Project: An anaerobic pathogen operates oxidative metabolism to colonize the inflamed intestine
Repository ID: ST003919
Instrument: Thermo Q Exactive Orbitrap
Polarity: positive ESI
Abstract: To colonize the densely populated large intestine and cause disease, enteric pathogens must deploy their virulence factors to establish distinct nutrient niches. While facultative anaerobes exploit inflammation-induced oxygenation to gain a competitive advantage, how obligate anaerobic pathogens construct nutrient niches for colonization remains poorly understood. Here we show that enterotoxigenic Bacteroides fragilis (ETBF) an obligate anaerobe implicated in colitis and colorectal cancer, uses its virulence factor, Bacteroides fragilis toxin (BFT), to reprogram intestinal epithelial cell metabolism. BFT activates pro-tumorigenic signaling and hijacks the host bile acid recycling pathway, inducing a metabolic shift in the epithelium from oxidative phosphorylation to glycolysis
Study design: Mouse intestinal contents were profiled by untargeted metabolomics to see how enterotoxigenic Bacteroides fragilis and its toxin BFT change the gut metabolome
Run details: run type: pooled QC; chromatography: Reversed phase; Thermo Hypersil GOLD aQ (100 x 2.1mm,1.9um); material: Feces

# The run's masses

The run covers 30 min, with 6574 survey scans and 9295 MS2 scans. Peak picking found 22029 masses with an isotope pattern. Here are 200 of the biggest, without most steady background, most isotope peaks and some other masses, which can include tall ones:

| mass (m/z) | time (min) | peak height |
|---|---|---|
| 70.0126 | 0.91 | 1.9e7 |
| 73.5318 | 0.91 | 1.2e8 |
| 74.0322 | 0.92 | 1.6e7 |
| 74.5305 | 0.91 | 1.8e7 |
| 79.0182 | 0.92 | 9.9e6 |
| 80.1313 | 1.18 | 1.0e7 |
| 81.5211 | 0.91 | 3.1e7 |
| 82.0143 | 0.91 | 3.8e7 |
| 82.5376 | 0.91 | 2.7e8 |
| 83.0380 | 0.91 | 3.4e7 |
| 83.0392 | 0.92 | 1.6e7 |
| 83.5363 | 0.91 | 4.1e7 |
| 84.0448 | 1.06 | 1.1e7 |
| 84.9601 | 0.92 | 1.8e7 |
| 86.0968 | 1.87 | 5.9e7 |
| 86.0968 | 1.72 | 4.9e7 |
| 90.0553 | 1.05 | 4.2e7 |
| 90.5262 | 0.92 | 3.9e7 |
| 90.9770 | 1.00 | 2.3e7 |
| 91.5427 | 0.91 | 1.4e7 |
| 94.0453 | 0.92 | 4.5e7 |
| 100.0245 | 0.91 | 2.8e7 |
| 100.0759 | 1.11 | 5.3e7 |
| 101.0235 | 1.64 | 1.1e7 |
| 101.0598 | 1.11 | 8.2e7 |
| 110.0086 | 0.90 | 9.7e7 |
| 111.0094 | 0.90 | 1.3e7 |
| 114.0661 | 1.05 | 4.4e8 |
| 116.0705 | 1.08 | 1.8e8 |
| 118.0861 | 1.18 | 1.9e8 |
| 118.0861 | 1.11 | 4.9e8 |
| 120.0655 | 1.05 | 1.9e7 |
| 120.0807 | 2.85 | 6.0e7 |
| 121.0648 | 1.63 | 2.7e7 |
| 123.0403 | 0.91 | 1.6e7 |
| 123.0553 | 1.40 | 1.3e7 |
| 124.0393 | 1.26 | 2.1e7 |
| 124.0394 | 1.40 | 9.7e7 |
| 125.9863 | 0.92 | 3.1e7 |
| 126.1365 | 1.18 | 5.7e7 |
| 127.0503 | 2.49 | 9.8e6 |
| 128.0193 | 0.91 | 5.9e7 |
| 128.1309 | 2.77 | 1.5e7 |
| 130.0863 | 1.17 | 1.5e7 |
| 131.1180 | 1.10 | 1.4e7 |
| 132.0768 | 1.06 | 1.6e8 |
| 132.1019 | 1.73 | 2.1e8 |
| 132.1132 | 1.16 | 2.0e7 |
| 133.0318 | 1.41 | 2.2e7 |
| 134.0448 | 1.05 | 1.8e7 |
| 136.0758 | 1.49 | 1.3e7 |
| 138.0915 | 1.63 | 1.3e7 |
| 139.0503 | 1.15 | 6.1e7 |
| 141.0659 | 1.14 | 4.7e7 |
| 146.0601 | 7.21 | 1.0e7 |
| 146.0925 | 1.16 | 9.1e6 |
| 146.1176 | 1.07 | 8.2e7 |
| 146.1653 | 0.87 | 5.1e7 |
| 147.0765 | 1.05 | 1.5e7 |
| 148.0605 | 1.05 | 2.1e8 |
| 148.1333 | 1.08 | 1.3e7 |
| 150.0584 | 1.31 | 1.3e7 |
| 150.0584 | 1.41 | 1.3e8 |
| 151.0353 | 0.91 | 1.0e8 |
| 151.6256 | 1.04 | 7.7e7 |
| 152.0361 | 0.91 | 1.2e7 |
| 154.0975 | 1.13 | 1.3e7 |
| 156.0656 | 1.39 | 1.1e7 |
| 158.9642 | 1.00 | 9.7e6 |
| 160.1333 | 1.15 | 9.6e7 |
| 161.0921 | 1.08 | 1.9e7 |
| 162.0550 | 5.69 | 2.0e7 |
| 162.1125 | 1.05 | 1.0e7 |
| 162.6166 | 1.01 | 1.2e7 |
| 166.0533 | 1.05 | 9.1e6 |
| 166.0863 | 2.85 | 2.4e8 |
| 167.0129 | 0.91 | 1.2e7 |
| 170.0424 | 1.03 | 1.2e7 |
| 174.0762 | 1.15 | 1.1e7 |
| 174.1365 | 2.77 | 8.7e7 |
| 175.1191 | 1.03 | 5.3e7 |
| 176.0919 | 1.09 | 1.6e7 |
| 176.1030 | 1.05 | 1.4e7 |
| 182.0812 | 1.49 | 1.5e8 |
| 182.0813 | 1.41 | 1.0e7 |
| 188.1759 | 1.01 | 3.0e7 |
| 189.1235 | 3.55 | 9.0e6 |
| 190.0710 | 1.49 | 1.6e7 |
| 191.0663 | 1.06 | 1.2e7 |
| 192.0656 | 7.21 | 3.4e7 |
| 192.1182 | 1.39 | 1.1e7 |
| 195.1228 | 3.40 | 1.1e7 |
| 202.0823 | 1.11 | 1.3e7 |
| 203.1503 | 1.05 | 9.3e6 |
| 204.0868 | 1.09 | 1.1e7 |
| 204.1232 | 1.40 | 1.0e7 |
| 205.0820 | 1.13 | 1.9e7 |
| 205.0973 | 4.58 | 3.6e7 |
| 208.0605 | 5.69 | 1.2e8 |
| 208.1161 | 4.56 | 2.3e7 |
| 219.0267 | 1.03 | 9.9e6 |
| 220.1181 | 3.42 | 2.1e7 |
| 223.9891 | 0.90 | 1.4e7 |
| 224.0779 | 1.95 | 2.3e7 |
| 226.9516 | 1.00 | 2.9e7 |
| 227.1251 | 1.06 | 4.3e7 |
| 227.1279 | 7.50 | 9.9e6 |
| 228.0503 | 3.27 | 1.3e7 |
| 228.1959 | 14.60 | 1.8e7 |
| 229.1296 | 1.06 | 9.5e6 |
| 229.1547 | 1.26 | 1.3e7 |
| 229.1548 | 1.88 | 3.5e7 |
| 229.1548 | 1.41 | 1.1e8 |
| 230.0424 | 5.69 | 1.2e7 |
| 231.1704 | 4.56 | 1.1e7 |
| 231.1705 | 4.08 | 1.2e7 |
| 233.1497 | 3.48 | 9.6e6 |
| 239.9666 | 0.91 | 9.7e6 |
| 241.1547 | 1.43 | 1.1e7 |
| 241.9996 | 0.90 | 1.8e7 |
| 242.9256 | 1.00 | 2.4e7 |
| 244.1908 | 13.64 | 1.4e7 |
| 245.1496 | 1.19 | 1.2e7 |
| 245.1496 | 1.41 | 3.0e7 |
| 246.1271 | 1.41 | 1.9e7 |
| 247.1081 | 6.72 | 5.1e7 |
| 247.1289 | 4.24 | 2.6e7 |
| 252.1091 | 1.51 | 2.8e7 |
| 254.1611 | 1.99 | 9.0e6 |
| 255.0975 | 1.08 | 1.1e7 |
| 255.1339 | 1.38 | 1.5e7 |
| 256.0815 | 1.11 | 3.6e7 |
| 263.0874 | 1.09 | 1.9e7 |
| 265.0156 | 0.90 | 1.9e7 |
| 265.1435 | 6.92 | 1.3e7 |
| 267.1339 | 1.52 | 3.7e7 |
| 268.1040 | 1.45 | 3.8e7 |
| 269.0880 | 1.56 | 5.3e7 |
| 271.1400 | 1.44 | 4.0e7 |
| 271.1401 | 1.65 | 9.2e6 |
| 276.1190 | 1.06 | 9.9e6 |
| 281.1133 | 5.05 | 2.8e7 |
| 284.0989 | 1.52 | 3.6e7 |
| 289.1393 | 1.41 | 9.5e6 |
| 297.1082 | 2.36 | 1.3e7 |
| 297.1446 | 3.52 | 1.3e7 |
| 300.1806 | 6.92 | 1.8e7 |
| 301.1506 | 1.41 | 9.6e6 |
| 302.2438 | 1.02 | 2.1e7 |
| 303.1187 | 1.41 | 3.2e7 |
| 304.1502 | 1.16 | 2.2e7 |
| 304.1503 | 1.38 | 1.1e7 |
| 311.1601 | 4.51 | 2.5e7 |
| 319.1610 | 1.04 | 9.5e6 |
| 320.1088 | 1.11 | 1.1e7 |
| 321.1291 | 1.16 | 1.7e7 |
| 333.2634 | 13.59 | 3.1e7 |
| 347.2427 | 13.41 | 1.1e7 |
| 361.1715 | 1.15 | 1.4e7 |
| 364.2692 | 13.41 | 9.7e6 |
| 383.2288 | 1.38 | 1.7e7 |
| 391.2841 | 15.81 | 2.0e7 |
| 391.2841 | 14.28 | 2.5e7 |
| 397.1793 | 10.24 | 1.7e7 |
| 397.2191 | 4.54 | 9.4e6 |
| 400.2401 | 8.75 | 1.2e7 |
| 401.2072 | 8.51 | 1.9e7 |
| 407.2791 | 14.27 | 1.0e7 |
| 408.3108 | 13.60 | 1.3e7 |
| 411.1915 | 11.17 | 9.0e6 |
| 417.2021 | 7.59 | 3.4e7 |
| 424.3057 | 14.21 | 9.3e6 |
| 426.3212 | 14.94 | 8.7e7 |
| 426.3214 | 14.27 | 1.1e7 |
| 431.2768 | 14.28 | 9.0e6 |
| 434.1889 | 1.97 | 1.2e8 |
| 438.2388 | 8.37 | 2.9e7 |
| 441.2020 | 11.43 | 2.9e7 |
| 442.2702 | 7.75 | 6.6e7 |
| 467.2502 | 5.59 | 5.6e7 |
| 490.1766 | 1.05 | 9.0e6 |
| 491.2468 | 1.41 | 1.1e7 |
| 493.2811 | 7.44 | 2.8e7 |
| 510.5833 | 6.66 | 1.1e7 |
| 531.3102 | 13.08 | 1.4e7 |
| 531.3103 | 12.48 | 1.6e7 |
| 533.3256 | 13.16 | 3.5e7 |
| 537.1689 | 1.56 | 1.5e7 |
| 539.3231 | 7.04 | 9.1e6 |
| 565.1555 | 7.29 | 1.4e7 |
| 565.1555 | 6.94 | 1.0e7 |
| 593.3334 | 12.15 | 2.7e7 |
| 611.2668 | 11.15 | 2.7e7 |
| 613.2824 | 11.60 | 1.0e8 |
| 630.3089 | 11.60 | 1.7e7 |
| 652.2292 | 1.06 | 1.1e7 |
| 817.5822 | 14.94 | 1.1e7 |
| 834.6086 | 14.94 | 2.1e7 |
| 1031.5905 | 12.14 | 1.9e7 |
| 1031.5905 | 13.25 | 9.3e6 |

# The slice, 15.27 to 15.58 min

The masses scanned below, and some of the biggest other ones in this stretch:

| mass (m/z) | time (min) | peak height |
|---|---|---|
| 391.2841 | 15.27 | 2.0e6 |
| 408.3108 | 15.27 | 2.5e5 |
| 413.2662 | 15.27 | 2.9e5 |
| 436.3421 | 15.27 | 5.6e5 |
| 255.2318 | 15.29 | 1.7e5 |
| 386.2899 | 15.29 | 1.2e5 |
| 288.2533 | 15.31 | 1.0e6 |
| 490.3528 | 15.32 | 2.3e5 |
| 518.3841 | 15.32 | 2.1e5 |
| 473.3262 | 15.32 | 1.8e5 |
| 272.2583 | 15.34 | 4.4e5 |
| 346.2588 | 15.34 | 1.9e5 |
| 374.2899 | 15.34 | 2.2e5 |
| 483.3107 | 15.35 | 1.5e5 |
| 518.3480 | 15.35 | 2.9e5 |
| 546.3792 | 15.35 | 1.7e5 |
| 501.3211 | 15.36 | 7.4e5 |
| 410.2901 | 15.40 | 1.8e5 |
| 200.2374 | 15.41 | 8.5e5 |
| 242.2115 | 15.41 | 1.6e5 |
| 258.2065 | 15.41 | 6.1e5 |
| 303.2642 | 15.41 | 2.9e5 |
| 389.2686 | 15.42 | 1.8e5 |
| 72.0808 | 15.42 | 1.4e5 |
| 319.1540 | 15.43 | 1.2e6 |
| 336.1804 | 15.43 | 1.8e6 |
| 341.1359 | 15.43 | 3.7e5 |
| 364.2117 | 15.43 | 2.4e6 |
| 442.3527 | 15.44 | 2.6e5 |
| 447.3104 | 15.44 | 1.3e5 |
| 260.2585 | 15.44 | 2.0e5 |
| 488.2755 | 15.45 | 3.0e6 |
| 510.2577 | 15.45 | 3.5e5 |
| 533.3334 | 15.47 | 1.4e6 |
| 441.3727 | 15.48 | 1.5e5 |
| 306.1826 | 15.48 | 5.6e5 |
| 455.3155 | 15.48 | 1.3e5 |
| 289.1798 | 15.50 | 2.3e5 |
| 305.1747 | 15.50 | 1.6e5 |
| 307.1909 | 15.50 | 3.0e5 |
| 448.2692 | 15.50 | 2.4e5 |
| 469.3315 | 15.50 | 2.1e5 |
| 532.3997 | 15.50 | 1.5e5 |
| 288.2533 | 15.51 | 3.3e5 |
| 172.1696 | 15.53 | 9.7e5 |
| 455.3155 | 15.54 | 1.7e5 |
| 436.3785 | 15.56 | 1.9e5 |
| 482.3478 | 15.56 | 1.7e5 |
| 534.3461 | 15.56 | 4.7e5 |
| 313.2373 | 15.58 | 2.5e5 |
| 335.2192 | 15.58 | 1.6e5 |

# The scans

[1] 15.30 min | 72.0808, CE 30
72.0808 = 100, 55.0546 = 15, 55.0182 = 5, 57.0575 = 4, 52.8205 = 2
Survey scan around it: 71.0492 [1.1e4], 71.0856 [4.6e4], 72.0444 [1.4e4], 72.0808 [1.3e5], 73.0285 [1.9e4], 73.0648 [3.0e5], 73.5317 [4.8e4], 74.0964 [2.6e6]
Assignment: The ion is C4H10N+.
Peak assignments:
72.0808 C4H10N+ precursor
55.0546 C4H7+ (loss of NH3)

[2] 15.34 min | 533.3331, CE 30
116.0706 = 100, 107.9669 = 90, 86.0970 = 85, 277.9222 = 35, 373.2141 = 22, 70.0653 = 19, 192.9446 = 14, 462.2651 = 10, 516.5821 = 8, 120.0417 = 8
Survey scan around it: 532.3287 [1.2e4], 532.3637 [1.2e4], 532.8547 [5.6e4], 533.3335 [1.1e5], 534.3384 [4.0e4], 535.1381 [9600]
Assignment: Small ions: 116.0706 C5H10NO2+, 86.0970 C5H12N+, 70.0653 C4H8N+.

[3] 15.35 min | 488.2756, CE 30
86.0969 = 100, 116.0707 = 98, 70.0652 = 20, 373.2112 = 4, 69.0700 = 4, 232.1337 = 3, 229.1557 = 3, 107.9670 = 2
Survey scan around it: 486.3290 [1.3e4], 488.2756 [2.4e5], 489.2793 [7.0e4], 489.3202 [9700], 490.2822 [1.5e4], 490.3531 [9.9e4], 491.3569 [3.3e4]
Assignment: C26H38N3O6+; most likely C26H37N3O6 as [M+H]+. No structure assigned.
Chance of each structure for C26H37N3O6 [M+H]+:
CCC(C)C(NC(=O)C(=O)Cc1ccccc1)C(=O)NC(C(=O)N1CCCC1C(=O)O)C(C)CC (in silico) (9%)
CCC(C)C(NC(=O)C(CC(C)C)NC(=O)C(=O)Cc1ccccc1)C(=O)N1CCCC1C(=O)O (in silico) (3%)
something else (88%)
Peak assignments:
116.0707 C5H10NO2+
86.0969 C5H12N+
70.0652 C4H8N+

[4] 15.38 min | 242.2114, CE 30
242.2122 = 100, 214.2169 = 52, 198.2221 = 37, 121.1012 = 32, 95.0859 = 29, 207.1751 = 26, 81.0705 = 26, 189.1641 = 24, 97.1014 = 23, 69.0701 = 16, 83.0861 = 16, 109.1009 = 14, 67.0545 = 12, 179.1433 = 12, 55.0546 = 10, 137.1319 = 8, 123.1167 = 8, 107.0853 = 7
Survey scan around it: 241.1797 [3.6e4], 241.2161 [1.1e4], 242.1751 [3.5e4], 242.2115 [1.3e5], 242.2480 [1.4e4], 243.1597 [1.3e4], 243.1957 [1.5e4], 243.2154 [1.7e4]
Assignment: The ion is C14H28NO2+.
Peak assignments:
242.2122 C14H28NO2+ precursor
214.2169 C13H28NO+ (loss of CO)
207.1751 C14H23O+ (loss of H2O + NH3)
198.2221 C13H28N+ (loss of CO2)
189.1641 C14H21+ (loss of 2 H2O + NH3)
179.1433 C12H19O+
137.1319 C10H17+
123.1167 C9H15+
121.1012 C9H13+
109.1009 C8H13+
107.0853 C8H11+
97.1014 C7H13+
95.0859 C7H11+
83.0861 C6H11+
81.0705 C6H9+
69.0701 C5H9+
67.0545 C5H7+
55.0546 C4H7+

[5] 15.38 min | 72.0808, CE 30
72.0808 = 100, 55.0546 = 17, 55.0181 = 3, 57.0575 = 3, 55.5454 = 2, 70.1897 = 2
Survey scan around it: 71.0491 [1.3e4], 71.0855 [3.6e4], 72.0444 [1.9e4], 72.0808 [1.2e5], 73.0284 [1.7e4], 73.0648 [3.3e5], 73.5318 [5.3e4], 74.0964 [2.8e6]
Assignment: The ion is C4H10N+.
Peak assignments:
72.0808 C4H10N+ precursor
55.0546 C4H7+ (loss of NH3)

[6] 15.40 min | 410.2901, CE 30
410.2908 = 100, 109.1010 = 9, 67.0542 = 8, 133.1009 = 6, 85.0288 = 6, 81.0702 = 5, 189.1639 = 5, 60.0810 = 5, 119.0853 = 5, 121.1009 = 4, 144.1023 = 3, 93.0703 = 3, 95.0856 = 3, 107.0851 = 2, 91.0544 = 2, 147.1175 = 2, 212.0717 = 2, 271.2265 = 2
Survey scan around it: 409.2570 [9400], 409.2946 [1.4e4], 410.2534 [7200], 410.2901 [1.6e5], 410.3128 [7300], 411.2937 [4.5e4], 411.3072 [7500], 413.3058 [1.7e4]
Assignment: CAR 16:3;O, C23H39NO5, [M+H]+; acylcarnitine by its class-specific fragments.
Peak assignments:
410.2908 C23H40NO5+ precursor
271.2265 C16H31O3+
189.1639 C14H21+
147.1175 C11H15+
144.1023 C7H14NO2+
133.1009 C10H13+
121.1009 C9H13+
119.0853 C9H11+
109.1010 C8H13+
107.0851 C8H11+
95.0856 C7H11+
93.0703 C7H9+
91.0544 C7H7+
85.0288 C4H5O2+
81.0702 C6H9+
67.0542 C5H7+
60.0810 C3H10N+

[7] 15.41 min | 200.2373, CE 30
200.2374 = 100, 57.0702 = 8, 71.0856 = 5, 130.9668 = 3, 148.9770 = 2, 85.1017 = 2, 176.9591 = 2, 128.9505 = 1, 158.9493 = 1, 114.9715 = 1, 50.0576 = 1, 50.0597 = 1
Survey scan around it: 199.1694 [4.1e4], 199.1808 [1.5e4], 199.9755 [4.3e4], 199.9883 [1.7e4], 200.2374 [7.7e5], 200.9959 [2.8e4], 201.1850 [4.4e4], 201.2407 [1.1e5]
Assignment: The ion is C13H30N+. Class: Organonitrogen compounds.
Peak assignments:
200.2374 C13H30N+ precursor
85.1017 C6H13+
71.0856 C5H11+
57.0702 C4H9+

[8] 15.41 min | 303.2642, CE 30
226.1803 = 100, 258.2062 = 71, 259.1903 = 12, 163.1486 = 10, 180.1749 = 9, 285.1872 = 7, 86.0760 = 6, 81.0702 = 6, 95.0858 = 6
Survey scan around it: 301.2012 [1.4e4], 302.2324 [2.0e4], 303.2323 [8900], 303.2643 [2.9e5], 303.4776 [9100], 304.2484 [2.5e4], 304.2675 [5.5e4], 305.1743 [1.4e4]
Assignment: Ion formula probably C16H35N2O3+.
Peak assignments:
258.2062 C14H28NO3+ (loss of C2H7N)
226.1803 C13H24NO2+
163.1486 C12H19+
95.0858 C7H11+
81.0702 C6H9+

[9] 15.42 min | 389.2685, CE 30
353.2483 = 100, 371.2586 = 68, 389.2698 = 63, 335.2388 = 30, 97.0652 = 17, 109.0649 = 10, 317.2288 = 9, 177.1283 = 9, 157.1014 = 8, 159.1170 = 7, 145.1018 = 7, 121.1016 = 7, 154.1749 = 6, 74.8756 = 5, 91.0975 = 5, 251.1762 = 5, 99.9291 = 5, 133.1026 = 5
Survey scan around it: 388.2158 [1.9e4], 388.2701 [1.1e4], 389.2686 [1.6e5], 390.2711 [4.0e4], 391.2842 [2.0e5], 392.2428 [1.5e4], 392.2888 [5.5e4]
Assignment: The ion is C24H37O4+. Class: Steroids and steroid derivatives.
Chance of each structure for C24H38O5 [M+H-H2O]+:
7-Ketodeoxycholic acid, CC(CCC(=O)O)C1CCC2C3C(=O)CC4CC(O)CCC4(C)C3CC(O)C12C (25%)
something else (75%)
Peak assignments:
389.2698 C24H37O4+ precursor
371.2586 C24H35O3+ (loss of H2O)
353.2483 C24H33O2+ (loss of 2 H2O)
177.1283 C12H17O+
159.1170 C12H15+
157.1014 C12H13+
145.1018 C11H13+
121.1016 C9H13+
109.0649 C7H9O+
97.0652 C6H9O+

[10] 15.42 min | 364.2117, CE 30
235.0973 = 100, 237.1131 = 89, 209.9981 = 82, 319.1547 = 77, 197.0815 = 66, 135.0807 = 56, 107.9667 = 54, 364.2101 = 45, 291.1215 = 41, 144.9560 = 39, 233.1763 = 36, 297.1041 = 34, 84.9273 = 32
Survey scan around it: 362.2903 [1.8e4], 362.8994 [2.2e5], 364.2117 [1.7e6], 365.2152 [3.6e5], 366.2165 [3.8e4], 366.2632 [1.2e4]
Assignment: Ion formula probably C20H30NO5+. A better scan would help confirm this.
Peak assignments:
364.2101 C20H30NO5+ precursor
319.1547 C18H23O5+ (loss of C2H7N)
237.1131 C13H17O4+
235.0973 C13H15O4+
197.0815 C10H13O4+
135.0807 C9H11O+

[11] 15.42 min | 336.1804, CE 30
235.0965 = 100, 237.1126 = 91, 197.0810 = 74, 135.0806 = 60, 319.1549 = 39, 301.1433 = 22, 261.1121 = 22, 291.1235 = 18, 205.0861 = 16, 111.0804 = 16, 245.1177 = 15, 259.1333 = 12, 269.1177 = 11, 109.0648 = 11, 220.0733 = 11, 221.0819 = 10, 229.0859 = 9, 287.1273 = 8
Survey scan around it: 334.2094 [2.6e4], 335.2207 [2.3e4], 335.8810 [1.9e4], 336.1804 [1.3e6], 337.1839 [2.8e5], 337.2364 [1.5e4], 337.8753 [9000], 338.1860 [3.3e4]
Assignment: C18H26NO5+; most likely C18H22O5 as [M+NH4]+. No structure assigned.
Chance of each structure for C18H22O5 [M+NH4]+:
COc1c(O)c(C)c2c(c1OC)OC(C)(CC=CC(C)=O)C=C2 (in silico) (11%)
something else (89%)
Peak assignments:
319.1549 C18H23O5+ (loss of NH3)
301.1433 C18H21O4+ (loss of H2O + NH3)
291.1235 C16H19O5+ (loss of C2H7N)
287.1273 C17H19O4+
269.1177 C17H17O3+
261.1121 C15H17O4+ (loss of C3H9NO)
259.1333 C16H19O3+ (loss of C2H7NO2)
245.1177 C15H17O3+ (loss of C3H9NO2)
237.1126 C13H17O4+ (loss of C5H9NO)
235.0965 C13H15O4+
221.0819 C12H13O4+
220.0733 C12H12O4+•
205.0861 C12H13O3+
197.0810 C10H13O4+
135.0806 C9H11O+
111.0804 C7H11O+
109.0648 C7H9O+

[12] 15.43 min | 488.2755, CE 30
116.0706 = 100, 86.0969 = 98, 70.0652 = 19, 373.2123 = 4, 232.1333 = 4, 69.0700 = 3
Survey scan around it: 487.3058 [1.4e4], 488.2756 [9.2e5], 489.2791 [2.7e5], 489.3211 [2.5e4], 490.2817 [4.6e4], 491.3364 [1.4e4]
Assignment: C26H38N3O6+; most likely C26H37N3O6 as [M+H]+. No structure assigned. Class: Carboxylic acids and derivatives.
Chance of each structure for C26H37N3O6 [M+H]+:
CCC(C)C(NC(=O)C(=O)Cc1ccccc1)C(=O)NC(C(=O)N1CCCC1C(=O)O)C(C)CC (in silico) (9%)
CCC(C)C(NC(=O)C(CC(C)C)NC(=O)C(=O)Cc1ccccc1)C(=O)N1CCCC1C(=O)O (in silico) (3%)
something else (88%)
Peak assignments:
116.0706 C5H10NO2+
86.0969 C5H12N+
70.0652 C4H8N+

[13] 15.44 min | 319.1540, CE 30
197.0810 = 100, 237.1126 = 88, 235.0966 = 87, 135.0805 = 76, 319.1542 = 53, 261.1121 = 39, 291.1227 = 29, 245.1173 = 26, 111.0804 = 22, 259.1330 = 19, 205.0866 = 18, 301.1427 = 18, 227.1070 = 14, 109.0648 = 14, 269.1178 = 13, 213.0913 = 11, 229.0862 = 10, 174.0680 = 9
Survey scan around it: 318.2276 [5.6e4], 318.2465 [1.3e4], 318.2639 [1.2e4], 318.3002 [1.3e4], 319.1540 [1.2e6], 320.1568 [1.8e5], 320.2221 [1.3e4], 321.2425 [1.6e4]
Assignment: Appears at about the same time as scan 11, and together they fit one molecule, C18H22O5, as [M+NH4]+ there and [M+H]+ here. The ion is then C18H23O5+.
Peak assignments:
319.1542 C18H23O5+ precursor
291.1227 C16H19O5+ (loss of C2H4)
269.1178 C17H17O3+
261.1121 C15H17O4+ (loss of C3H6O)
259.1330 C16H19O3+ (loss of C2H4O2)
245.1173 C15H17O3+ (loss of C3H6O2)
237.1126 C13H17O4+ (loss of C5H6O)
235.0966 C13H15O4+ (loss of C5H8O)
229.0862 C14H13O3+ (loss of C4H10O2)
227.1070 C15H15O2+ (loss of C3H8O3)
213.0913 C14H13O2+
205.0866 C12H13O3+
197.0810 C10H13O4+
135.0805 C9H11O+
111.0804 C7H11O+
109.0648 C7H9O+

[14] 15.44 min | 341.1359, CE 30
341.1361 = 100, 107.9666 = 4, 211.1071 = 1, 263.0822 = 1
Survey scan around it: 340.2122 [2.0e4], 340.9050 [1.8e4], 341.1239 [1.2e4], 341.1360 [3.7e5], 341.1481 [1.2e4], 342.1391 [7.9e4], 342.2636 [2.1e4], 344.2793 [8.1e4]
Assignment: Appears at about the same time as scan 11, and together they fit one molecule, C18H22O5, as [M+NH4]+ there and [M+Na]+ here. So this ion is probably C18H22NaO5+.

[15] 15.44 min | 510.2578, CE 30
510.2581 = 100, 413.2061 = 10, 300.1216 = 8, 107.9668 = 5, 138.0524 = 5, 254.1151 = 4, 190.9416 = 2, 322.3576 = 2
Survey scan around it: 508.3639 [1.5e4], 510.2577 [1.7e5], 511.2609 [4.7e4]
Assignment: Appears at about the same time as scan 3, and the two masses fit one molecule, C26H37N3O6, as [M+H]+ there and [M+Na]+ here. The ion is then C26H37N3NaO6+.
Peak assignments:
510.2581 C26H37N3NaO6+ precursor
413.2061 C21H30N2NaO5+ (loss of C5H7NO)
300.1216 C15H19NNaO4+
254.1151 C14H17NNaO2+
138.0524 C5H9NNaO2+

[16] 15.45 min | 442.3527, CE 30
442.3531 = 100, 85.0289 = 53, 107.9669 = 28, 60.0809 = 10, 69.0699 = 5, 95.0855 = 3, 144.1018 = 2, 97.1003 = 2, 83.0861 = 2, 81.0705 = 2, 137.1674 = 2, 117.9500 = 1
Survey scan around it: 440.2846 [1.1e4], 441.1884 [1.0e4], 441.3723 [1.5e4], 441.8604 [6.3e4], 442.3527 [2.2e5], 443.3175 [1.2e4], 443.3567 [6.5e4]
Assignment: Lipid: CAR 18:1;O (C25H47NO5, [M+H]+). Only the carbons, unsaturation and extra oxygens of the chain are known.
Peak assignments:
442.3531 C25H48NO5+ precursor
144.1018 C7H14NO2+
97.1003 C7H13+
95.0855 C7H11+
85.0289 C4H5O2+
83.0861 C6H11+
69.0699 C5H9+
60.0809 C3H10N+

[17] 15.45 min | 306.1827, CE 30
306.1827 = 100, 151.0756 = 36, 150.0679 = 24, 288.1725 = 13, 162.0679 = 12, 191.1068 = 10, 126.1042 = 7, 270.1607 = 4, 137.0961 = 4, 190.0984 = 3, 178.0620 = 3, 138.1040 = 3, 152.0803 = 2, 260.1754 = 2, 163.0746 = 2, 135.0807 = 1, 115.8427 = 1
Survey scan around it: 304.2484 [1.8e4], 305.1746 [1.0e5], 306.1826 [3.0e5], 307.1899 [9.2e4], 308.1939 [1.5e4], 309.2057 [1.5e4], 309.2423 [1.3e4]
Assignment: Mass differences fit H2O to 288.1725, 2 H2O to 270.1607. Small ions: 151.0756 C9H11O2+, 137.0961 C9H13O+. Tentative formulas, best first: C14H29NO4P+, score 0.19.

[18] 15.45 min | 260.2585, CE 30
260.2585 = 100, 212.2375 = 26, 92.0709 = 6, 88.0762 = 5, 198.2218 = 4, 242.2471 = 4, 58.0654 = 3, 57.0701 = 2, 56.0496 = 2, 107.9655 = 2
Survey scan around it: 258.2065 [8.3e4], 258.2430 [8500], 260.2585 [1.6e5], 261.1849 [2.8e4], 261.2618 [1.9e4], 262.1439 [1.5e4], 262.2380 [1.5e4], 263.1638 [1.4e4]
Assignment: The ion is C15H34NO2+.
Chance of each structure:
N-(2-hydroxyethyl)-N-methyldodecan-1-amine oxide, CCCCCCCCCCCC[N+](C)([O-])CCO as [M+H]+ (25%)
dodecyl-bis(hydroxymethyl)-methylazanium, CCCCCCCCCCCC[N+](C)(CO)CO as [M]+ (17%)
something else (58%)
Peak assignments:
260.2585 C15H34NO2+ precursor
242.2471 C15H32NO+ (loss of H2O)
212.2375 C14H30N+ (loss of CH4O2)
198.2218 C13H28N+ (loss of C2H6O2)
92.0709 C3H10NO2+
88.0762 C4H10NO+
58.0654 C3H8N+
57.0701 C4H9+
56.0496 C3H6N+

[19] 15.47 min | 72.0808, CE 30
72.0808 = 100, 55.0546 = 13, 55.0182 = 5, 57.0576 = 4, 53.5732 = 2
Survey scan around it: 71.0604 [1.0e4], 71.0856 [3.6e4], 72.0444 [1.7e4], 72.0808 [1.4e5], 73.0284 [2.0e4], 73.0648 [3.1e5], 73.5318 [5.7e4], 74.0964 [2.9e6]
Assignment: The ion is C4H10N+.
Peak assignments:
72.0808 C4H10N+ precursor
55.0546 C4H7+ (loss of NH3)

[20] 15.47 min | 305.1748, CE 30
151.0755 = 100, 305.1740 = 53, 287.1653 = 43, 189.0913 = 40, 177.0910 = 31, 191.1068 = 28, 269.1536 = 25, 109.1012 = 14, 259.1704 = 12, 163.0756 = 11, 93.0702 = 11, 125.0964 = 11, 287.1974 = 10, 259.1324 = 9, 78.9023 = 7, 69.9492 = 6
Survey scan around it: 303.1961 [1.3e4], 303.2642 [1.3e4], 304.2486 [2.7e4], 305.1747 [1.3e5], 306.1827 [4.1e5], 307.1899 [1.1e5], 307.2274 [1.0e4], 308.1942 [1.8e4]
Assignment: The ion is C18H25O4+.
Peak assignments:
305.1740 C18H25O4+ precursor
287.1653 C18H23O3+ (loss of H2O)
269.1536 C18H21O2+ (loss of 2 H2O)
259.1704 C17H23O2+ (loss of CH2O2)
259.1324 C16H19O3+ (loss of C2H6O)
191.1068 C12H15O2+
189.0913 C12H13O2+
177.0910 C11H13O2+
163.0756 C10H11O2+
151.0755 C9H11O2+
125.0964 C8H13O+
109.1012 C8H13+
93.0702 C7H9+

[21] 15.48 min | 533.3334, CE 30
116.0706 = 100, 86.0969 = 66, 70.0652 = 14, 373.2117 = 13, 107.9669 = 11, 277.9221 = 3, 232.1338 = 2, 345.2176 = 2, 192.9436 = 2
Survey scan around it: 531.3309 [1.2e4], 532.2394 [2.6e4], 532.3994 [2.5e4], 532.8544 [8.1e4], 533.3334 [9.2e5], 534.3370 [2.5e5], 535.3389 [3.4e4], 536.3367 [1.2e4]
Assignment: Small ions: 116.0706 C5H10NO2+, 86.0969 C5H12N+, 70.0652 C4H8N+. Tentative formulas, best first: C28H45N4O6+, score 0.40.

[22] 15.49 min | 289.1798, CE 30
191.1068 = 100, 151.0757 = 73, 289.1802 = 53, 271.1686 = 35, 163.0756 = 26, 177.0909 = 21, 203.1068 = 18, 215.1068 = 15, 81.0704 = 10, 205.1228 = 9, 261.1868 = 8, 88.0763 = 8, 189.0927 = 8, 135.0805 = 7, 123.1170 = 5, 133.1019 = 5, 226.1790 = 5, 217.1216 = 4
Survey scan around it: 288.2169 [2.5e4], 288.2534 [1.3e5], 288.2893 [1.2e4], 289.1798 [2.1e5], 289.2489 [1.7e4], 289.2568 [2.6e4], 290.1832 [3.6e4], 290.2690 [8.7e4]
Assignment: The ion is C18H25O3+.
Peak assignments:
289.1802 C18H25O3+ precursor
271.1686 C18H23O2+ (loss of H2O)
217.1216 C14H17O2+ (loss of C4H8O)
215.1068 C14H15O2+ (loss of C4H10O)
205.1228 C13H17O2+ (loss of C5H8O)
203.1068 C13H15O2+ (loss of C5H10O)
191.1068 C12H15O2+ (loss of C6H10O)
177.0909 C11H13O2+
163.0756 C10H11O2+
151.0757 C9H11O2+
135.0805 C9H11O+
133.1019 C10H13+
123.1170 C9H15+
81.0704 C6H9+

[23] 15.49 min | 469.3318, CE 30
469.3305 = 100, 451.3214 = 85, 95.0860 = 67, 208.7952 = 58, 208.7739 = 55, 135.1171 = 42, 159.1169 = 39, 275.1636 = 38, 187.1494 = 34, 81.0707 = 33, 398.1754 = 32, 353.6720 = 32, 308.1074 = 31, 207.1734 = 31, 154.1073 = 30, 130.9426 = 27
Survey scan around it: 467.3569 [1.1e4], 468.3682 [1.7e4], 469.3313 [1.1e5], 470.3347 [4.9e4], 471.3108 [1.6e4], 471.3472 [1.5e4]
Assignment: The ion is C30H45O4+.

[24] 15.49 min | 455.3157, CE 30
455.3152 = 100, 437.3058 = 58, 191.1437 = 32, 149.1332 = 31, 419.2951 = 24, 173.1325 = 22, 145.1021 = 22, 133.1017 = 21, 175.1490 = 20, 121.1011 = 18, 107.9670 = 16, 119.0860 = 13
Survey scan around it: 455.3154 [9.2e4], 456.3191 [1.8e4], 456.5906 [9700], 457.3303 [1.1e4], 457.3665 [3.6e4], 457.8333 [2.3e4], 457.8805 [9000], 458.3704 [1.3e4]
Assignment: Ion formula probably C29H43O4+.
Peak assignments:
455.3152 C29H43O4+ precursor
437.3058 C29H41O3+ (loss of H2O)
419.2951 C29H39O2+ (loss of 2 H2O)
191.1437 C13H19O+
175.1490 C13H19+
173.1325 C13H17+
149.1332 C11H17+
145.1021 C11H13+
133.1017 C10H13+
121.1011 C9H13+
119.0860 C9H11+

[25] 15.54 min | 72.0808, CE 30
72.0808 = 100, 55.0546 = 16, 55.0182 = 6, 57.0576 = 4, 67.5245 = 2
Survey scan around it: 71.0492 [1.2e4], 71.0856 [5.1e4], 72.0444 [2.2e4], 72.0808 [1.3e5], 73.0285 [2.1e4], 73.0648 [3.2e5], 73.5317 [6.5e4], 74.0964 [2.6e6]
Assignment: The ion is C4H10N+.
Peak assignments:
72.0808 C4H10N+ precursor
55.0546 C4H7+ (loss of NH3)

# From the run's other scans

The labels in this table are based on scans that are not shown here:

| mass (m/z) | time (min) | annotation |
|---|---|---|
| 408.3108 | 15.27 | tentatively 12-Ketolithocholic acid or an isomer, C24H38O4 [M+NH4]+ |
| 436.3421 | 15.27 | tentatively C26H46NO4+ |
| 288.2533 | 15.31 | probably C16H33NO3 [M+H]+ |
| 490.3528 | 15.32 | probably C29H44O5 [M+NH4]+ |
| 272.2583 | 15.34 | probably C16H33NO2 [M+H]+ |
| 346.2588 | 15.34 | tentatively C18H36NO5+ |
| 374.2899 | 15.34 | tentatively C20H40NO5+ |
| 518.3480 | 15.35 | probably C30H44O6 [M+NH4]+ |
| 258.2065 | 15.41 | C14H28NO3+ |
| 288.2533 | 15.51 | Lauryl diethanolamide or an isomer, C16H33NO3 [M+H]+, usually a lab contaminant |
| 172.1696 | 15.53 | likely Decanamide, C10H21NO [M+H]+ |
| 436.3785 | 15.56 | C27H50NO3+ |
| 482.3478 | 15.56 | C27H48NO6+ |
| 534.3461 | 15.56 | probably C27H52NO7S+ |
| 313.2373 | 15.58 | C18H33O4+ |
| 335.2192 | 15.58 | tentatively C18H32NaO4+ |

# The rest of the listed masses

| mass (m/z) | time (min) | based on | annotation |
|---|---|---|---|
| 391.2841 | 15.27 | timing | probably [M+H]+ of the molecule that gives 408.3108 (tentatively 12-Ketolithocholic acid or an isomer) |
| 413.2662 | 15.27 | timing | probably [M+Na]+ of the molecule that gives 408.3108 (tentatively 12-Ketolithocholic acid or an isomer) |
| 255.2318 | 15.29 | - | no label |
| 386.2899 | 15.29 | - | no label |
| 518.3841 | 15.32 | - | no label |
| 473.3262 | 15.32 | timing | probably [M+H]+ of the molecule that gives 490.3528 (C29H44O5) |
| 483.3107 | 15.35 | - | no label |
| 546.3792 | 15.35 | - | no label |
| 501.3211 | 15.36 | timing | probably [M+H]+ of the molecule that gives 518.3480 (C30H44O6) |
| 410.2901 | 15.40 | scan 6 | CAR 16:3;O, C23H39NO5 [M+H]+ |
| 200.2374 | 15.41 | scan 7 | C13H30N+ |
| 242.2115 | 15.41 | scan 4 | C14H28NO2+ |
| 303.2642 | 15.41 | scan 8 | tentatively C16H35N2O3+ |
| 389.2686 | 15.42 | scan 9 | C24H37O4+ |
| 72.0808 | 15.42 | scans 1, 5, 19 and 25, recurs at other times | C4H10N+ (perhaps background, or a peak's tail) |
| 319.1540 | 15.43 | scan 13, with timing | probably [M+H]+ of the molecule that gives 336.1804 (C18H22O5) |
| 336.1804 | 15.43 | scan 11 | probably C18H22O5 [M+NH4]+ |
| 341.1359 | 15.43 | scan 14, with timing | probably [M+Na]+ of the molecule that gives 336.1804 (C18H22O5) |
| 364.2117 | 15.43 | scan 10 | tentatively C20H30NO5+ |
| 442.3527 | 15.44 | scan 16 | CAR 18:1;O, C25H47NO5 [M+H]+ |
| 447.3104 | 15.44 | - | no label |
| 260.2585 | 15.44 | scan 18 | C15H34NO2+ |
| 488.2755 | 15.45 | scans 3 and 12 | probably C26H37N3O6 [M+H]+ |
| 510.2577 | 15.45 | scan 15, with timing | probably [M+Na]+ of the molecule that gives 488.2755 (C26H37N3O6) |
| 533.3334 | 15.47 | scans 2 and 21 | no label |
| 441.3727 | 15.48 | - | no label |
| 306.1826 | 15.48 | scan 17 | no label |
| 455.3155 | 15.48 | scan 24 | tentatively C29H43O4+ |
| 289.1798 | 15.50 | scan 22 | C18H25O3+ |
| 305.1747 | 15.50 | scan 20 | C18H25O4+ |
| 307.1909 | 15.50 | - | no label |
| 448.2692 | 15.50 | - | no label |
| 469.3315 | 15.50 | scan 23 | probably C30H45O4+ |
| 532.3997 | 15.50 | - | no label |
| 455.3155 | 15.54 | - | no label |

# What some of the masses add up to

- At 15.27 min, 3 masses probably come from one molecule, tentatively 12-Ketolithocholic acid or an isomer (C24H38O4): 408.3108 [M+NH4]+, 391.2841 [M+H]+ and 413.2662 [M+Na]+.
- At 15.32 min, 2 masses probably come from one molecule, C29H44O5: 490.3528 [M+NH4]+ and 473.3262 [M+H]+.
- At 15.35 min, 2 masses probably come from one molecule, C30H44O6: 518.3480 [M+NH4]+ and 501.3211 [M+H]+.
- At 15.43 min, 3 masses probably come from one molecule, C18H22O5: 336.1804 [M+NH4]+, 319.1540 [M+H]+ and 341.1359 [M+Na]+.
- At 15.45 min, 2 masses probably come from one molecule, C26H37N3O6: 488.2755 [M+H]+ and 510.2577 [M+Na]+.